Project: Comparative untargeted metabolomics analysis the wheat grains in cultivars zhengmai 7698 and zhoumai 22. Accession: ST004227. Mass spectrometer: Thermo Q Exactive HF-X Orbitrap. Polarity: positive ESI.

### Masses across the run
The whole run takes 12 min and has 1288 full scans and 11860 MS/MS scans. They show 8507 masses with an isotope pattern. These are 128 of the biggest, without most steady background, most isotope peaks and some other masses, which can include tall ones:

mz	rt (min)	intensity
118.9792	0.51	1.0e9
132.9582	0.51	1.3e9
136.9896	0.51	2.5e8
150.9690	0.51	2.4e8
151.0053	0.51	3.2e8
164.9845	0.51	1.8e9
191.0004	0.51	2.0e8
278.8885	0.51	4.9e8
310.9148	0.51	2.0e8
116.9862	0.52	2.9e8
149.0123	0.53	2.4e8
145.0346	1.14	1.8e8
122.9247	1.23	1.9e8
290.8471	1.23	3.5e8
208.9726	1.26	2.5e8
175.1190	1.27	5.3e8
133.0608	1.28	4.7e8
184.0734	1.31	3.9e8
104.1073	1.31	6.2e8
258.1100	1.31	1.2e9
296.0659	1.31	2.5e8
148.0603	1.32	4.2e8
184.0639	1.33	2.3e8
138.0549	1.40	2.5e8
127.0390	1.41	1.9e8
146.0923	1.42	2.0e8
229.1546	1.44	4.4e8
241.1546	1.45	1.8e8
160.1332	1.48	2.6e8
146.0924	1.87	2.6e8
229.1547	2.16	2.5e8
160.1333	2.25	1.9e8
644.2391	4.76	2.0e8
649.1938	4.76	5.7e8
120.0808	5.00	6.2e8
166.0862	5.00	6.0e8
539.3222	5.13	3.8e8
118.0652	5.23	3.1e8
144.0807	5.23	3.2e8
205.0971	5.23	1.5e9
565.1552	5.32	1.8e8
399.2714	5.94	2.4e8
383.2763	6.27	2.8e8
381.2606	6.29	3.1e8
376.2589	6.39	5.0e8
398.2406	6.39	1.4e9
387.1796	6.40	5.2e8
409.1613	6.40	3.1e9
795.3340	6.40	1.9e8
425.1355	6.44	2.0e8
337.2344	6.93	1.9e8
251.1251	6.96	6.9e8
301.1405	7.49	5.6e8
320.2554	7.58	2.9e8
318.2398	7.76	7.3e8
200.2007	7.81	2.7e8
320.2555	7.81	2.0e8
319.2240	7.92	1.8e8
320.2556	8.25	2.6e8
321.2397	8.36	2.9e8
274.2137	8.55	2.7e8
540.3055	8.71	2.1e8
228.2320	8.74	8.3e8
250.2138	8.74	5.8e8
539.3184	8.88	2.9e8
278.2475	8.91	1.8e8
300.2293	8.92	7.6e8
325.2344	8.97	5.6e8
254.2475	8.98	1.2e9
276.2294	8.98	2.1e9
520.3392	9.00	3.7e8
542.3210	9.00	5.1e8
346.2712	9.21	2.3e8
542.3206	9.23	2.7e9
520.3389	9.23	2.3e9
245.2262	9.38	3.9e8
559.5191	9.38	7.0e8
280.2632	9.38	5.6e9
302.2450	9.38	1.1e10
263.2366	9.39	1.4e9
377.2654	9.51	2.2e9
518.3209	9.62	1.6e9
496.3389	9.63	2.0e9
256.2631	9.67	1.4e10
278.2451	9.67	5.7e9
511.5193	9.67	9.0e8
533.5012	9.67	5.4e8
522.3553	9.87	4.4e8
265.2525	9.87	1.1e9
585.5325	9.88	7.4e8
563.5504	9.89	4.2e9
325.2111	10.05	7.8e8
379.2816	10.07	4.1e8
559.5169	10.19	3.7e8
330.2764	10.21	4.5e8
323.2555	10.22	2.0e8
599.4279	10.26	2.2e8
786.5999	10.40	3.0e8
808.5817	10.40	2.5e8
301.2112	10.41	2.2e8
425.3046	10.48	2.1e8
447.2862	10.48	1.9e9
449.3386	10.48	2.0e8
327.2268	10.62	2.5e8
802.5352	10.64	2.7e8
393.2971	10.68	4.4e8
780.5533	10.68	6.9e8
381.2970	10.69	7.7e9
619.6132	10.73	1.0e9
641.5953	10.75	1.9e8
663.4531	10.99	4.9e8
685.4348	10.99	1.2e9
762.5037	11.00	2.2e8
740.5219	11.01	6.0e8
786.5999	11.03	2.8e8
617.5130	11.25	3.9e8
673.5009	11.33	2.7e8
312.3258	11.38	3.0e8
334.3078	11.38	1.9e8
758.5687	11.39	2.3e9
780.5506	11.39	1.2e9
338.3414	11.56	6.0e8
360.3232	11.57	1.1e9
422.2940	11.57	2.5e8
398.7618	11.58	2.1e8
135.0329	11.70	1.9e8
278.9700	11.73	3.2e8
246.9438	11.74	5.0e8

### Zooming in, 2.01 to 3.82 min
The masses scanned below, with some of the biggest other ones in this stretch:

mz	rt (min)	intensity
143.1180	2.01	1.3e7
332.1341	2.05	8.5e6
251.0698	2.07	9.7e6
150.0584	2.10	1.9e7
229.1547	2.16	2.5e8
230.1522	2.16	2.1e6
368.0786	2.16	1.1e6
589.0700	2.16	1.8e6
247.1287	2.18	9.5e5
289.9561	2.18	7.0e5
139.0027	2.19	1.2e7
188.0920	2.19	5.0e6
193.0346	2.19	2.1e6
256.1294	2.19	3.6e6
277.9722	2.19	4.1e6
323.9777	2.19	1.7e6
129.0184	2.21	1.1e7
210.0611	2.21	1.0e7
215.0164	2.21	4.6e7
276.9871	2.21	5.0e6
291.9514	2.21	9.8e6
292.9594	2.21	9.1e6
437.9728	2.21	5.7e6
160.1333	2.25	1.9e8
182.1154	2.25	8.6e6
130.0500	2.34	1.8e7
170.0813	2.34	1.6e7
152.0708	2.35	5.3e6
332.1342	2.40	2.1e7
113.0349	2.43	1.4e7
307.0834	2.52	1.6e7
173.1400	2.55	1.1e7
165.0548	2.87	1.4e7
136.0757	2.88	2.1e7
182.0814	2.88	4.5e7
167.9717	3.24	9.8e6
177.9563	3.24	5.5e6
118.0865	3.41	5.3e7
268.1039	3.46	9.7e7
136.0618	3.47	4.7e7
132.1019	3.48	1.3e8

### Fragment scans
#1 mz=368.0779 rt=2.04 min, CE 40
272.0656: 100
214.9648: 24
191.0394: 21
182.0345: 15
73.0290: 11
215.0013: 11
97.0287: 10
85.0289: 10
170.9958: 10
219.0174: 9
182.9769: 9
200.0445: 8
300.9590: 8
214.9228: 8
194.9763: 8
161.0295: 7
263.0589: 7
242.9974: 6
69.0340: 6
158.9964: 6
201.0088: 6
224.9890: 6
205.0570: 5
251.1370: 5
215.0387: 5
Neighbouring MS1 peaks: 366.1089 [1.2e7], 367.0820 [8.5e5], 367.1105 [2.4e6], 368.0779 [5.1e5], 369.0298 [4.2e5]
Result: By mass alone: 97.0287 C5H5O2+, 85.0289 C4H5O2+, 73.0290 C3H5O2+, 69.0340 C4H5O+.

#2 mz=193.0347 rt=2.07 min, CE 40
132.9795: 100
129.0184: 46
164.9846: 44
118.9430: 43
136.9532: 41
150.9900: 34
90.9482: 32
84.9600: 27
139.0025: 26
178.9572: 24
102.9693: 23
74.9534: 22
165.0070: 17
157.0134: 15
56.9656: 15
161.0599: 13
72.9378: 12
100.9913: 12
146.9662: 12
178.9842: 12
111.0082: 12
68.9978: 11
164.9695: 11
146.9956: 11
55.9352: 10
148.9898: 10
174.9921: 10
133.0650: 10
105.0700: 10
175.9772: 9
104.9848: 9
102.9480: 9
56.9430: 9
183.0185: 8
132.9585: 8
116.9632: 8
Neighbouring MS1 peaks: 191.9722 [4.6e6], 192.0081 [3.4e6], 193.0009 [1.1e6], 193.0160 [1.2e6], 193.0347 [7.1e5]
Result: The ion is C6H9O7+. Much of the strong signal is not assigned to this ion. The spectrum may be mixed.

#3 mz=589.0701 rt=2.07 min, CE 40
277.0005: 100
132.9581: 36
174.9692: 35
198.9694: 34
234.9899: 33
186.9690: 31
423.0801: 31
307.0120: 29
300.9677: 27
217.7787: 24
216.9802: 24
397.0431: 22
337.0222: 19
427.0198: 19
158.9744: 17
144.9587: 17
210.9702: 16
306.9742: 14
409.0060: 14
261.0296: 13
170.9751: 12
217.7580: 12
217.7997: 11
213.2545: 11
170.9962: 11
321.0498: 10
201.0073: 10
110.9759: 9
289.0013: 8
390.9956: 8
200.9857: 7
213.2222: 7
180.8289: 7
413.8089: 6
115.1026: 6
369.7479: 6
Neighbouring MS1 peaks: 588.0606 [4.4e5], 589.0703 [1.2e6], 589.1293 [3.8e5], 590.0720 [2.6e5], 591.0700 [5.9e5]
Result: Neutral losses: C6H10O5 to 427.0198, C6H12O6 to 409.0060.

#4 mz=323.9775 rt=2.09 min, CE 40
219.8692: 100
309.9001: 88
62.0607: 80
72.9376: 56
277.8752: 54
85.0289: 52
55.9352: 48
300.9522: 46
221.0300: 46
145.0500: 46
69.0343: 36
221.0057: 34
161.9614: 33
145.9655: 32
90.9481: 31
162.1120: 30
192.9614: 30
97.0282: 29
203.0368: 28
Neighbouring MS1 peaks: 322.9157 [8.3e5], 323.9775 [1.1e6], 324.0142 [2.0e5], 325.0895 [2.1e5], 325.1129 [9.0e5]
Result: Likely inorganic or metal-containing ion. This scan alone may not settle the call.

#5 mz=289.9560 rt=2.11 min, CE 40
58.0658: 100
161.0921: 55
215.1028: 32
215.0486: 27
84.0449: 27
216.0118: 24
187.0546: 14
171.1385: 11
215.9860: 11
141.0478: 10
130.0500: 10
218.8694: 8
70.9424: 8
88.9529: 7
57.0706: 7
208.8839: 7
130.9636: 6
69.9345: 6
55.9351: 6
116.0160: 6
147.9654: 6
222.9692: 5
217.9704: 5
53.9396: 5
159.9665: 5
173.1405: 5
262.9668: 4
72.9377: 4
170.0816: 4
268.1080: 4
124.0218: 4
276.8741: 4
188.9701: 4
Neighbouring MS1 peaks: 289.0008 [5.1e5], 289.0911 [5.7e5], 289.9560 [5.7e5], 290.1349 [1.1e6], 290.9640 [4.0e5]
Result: By mass alone: 84.0449 C4H6NO+, 58.0658 C3H8N+, 57.0706 C4H9+. The spectrum may be mixed.

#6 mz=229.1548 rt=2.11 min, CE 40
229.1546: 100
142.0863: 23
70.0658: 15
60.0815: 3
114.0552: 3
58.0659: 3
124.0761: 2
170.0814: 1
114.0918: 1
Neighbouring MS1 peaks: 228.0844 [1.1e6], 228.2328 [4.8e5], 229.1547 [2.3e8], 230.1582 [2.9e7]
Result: The ion is C11H21N2O3+. Likely class: Carboxylic acids and derivatives.
Peaks:
  58.0659 C3H8N+
  60.0815 C3H10N+
  70.0658 C4H8N+
  114.0552 C5H8NO2+
  114.0918 C6H12NO+
  124.0761 C7H10NO+
  142.0863 C7H12NO2+ loss of C4H9NO
  170.0814 C8H12NO3+ loss of C3H9N
  229.1546 C11H21N2O3+ (precursor)

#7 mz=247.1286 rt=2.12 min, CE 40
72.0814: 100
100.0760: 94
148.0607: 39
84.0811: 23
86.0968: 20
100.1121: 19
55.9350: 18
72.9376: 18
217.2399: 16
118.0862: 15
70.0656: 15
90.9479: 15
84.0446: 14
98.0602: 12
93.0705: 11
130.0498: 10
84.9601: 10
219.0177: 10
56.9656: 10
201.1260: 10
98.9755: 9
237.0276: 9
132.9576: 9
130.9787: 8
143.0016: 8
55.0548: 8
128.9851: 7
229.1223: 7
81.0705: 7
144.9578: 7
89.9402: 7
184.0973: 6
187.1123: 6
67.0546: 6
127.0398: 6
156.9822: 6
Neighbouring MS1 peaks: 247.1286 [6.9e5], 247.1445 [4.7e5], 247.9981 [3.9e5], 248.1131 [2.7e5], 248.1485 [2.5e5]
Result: The ion is C10H19N2O5+. Likely class: Carboxylic acids and derivatives.
Peaks:
  55.0548 C4H7+
  67.0546 C5H7+
  70.0656 C4H8N+
  72.0814 C4H10N+
  81.0705 C6H9+
  84.0446 C4H6NO+
  84.0811 C5H10N+
  86.0968 C5H12N+
  93.0705 C7H9+
  98.0602 C5H8NO+
  100.0760 C5H10NO+
  100.1121 C6H14N+
  118.0862 C5H12NO2+
  127.0398 C6H7O3+
  130.0498 C5H8NO3+
  148.0607 C5H10NO4+ loss of C5H9NO
  184.0973 C9H14NO3+ loss of CH5NO2
Ranked candidates for C10H18N2O5 [M+H]+:
  gamma-glutamylvaline, CC(C)C(NC(=O)CCC(N)C(=O)O)C(=O)O: 14%
  2-amino-5-[[(1S)-1-carboxybutyl]amino]-5-oxopentanoic acid, CCCC(NC(=O)CCC(N)C(=O)O)C(=O)O: 12%
  Val-Glu, CC(C)C(N)C(=O)NC(CCC(=O)O)C(=O)O: 5%
  other: 69%

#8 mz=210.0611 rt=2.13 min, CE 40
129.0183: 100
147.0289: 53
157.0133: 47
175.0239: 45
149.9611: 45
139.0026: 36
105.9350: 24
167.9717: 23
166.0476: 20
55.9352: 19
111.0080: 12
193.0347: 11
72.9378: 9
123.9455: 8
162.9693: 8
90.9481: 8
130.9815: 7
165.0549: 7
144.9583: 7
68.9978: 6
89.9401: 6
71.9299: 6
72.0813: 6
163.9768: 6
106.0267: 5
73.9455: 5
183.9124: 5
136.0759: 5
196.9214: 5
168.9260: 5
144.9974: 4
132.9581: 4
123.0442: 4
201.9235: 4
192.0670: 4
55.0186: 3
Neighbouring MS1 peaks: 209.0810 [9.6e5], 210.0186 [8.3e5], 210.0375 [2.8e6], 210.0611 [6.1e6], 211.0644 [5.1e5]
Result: Elutes with scan 2, and the two masses fit one molecule, C6H8O7, as [M+H]+ there and [M+NH4]+ here. Tentatively Citric acid, O=C(O)CC(O)(CC(=O)O)C(=O)O (C6H8O7, [M+NH4]+).
Peaks:
  68.9978 C3HO2+
  111.0080 C5H3O3+
  129.0183 C5H5O4+
  147.0289 C5H7O5+ loss of CH5NO2
  157.0133 C6H5O5+ loss of 2 H2O + NH3
  175.0239 C6H7O6+ loss of H2O + NH3
  193.0347 C6H9O7+ loss of NH3
Ranked candidates for C6H8O7 [M+NH4]+:
  Citric acid, O=C(O)CC(O)(CC(=O)O)C(=O)O: 58%
  other: 42%

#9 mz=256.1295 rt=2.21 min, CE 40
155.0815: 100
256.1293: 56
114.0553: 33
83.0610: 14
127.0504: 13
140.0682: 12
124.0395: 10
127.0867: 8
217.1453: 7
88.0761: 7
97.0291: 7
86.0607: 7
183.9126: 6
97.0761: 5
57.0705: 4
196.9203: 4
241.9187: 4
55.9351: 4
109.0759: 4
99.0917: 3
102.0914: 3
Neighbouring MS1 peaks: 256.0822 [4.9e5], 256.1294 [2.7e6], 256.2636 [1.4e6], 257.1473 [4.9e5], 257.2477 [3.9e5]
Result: The ion is C11H18N3O4+. Likely class: Carboxylic acids and derivatives.
Peaks:
  57.0705 C4H9+
  83.0610 C4H7N2+
  86.0607 C4H8NO+
  88.0761 C4H10NO+
  97.0291 C5H5O2+
  97.0761 C5H9N2+
  114.0553 C5H8NO2+
  124.0395 C6H6NO2+
  127.0504 C5H7N2O2+
  127.0867 C6H11N2O+
  155.0815 C7H11N2O2+
  256.1293 C11H18N3O4+ (precursor)

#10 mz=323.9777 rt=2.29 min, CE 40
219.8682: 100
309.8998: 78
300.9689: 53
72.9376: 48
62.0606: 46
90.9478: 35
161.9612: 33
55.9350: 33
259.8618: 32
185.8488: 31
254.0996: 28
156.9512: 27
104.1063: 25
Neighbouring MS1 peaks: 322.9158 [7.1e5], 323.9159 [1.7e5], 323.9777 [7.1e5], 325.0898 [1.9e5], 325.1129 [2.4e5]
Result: Likely inorganic or metal-containing ion.

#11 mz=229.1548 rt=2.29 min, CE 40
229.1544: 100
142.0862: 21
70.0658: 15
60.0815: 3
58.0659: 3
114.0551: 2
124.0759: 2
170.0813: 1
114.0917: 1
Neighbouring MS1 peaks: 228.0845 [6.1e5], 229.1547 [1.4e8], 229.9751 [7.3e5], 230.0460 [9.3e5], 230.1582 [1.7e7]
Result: [M]+ of C11H21N2O3, probably Tmap, CC(C(=O)N1CCCC1C(=O)[O-])[N+](C)(C)C. Likely class: Carboxylic acids and derivatives.
Peaks:
  58.0659 C3H8N+
  60.0815 C3H10N+ protonated trimethylamine
  70.0658 C4H8N+ pyrrolinium (proline/pyrrolidine immonium)
  114.0551 C5H8NO2+
  114.0917 C6H12NO+
  124.0759 C7H10NO+
  142.0862 C7H12NO2+ loss of C4H9NO
  170.0813 C8H12NO3+ loss of C3H9N
  229.1544 C11H21N2O3+ (precursor)
Ranked candidates for C11H20N2O3 [M]+:
  Tmap, CC(C(=O)N1CCCC1C(=O)[O-])[N+](C)(C)C: 71%
  other: 29%

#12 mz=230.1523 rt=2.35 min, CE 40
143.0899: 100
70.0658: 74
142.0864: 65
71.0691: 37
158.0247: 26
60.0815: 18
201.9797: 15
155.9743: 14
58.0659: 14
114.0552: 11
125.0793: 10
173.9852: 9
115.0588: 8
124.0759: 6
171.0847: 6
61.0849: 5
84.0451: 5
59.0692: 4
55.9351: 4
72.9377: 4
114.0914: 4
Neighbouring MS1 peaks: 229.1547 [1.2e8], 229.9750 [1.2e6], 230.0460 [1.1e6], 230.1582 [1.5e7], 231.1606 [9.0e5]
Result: By mass alone: 124.0759 C7H10NO+, 84.0451 C4H6NO+, 70.0658 C4H8N+, 60.0815 C3H10N+, 58.0659 C3H8N+. The spectrum may be mixed.

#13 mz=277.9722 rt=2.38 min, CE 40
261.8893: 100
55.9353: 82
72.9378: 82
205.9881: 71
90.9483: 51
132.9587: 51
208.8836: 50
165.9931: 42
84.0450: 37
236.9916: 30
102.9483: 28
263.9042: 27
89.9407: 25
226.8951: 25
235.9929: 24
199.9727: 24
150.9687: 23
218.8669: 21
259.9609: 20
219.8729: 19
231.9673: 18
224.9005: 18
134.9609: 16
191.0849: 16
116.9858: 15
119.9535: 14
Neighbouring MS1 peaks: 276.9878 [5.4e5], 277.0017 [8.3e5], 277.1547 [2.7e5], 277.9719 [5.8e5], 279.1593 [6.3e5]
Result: Likely inorganic or metal-containing ion.

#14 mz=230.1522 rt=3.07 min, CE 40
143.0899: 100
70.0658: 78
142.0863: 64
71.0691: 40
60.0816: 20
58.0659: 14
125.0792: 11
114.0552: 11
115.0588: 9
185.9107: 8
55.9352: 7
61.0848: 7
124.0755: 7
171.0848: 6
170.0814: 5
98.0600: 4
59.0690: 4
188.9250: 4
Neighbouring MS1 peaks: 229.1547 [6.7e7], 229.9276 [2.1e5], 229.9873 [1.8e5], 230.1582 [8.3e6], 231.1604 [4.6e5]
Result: By mass alone: 70.0658 C4H8N+, 60.0816 C3H10N+, 58.0659 C3H8N+. The spectrum may be mixed.

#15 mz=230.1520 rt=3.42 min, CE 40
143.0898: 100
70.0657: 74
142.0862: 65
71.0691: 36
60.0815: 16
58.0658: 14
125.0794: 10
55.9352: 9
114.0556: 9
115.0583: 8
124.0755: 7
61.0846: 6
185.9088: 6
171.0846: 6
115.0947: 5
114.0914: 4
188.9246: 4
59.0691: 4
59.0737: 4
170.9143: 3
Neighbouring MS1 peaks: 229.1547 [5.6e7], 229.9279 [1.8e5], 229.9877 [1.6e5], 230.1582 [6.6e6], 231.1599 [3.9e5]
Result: By mass alone: 114.0556 C5H8NO2+, 70.0657 C4H8N+, 60.0815 C3H10N+, 58.0658 C3H8N+. The spectrum may be mixed.

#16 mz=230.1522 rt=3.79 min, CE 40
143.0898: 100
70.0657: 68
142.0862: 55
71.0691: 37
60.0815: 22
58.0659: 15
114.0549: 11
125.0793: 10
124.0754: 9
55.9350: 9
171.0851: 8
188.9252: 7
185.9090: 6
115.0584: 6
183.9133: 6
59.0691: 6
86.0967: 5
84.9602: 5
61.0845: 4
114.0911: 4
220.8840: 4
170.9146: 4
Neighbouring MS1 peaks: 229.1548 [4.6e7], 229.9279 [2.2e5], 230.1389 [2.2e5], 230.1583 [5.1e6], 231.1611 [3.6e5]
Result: By mass alone: 70.0657 C4H8N+, 60.0815 C3H10N+, 58.0659 C3H8N+. The spectrum may be mixed.

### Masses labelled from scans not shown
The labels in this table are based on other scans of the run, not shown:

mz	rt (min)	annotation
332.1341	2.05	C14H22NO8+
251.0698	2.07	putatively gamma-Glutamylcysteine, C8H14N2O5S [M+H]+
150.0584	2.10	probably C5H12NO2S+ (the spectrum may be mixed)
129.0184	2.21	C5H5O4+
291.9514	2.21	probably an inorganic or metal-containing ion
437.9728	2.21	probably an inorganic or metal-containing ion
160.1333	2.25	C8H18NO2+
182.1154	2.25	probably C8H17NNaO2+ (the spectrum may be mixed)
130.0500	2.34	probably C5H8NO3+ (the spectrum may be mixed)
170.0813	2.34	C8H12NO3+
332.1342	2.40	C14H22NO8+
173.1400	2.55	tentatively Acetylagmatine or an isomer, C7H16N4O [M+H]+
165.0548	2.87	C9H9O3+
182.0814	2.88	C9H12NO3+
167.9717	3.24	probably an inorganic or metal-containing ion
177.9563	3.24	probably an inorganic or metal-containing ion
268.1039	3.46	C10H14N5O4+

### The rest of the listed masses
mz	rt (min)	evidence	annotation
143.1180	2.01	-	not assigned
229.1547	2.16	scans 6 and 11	likely Tmap, C11H21N2O3 [M]+
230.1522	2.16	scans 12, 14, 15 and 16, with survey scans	probably an isotope peak of 229.1547
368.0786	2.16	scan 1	not assigned
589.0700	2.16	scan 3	not assigned
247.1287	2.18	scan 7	C10H19N2O5+
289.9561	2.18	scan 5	not assigned
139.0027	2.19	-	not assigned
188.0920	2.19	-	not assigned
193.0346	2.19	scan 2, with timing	probably [M+H]+ of the molecule that gives 210.0611 (tentatively Citric acid)
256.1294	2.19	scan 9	C11H18N3O4+
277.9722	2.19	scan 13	probably an inorganic or metal-containing ion
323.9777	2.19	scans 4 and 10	probably an inorganic or metal-containing ion
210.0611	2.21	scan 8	tentatively Citric acid, C6H8O7 [M+NH4]+
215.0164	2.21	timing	probably [M+Na]+ of the molecule that gives 210.0611 (tentatively Citric acid)
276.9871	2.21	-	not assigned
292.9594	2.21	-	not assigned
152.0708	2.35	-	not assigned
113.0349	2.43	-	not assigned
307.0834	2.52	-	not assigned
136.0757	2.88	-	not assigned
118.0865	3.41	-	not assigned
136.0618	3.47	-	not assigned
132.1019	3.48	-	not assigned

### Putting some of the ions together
- At 2.21 min, 3 masses probably come from one molecule, tentatively Citric acid (C6H8O7): 210.0611 [M+NH4]+, 193.0346 [M+H]+ and 215.0164 [M+Na]+.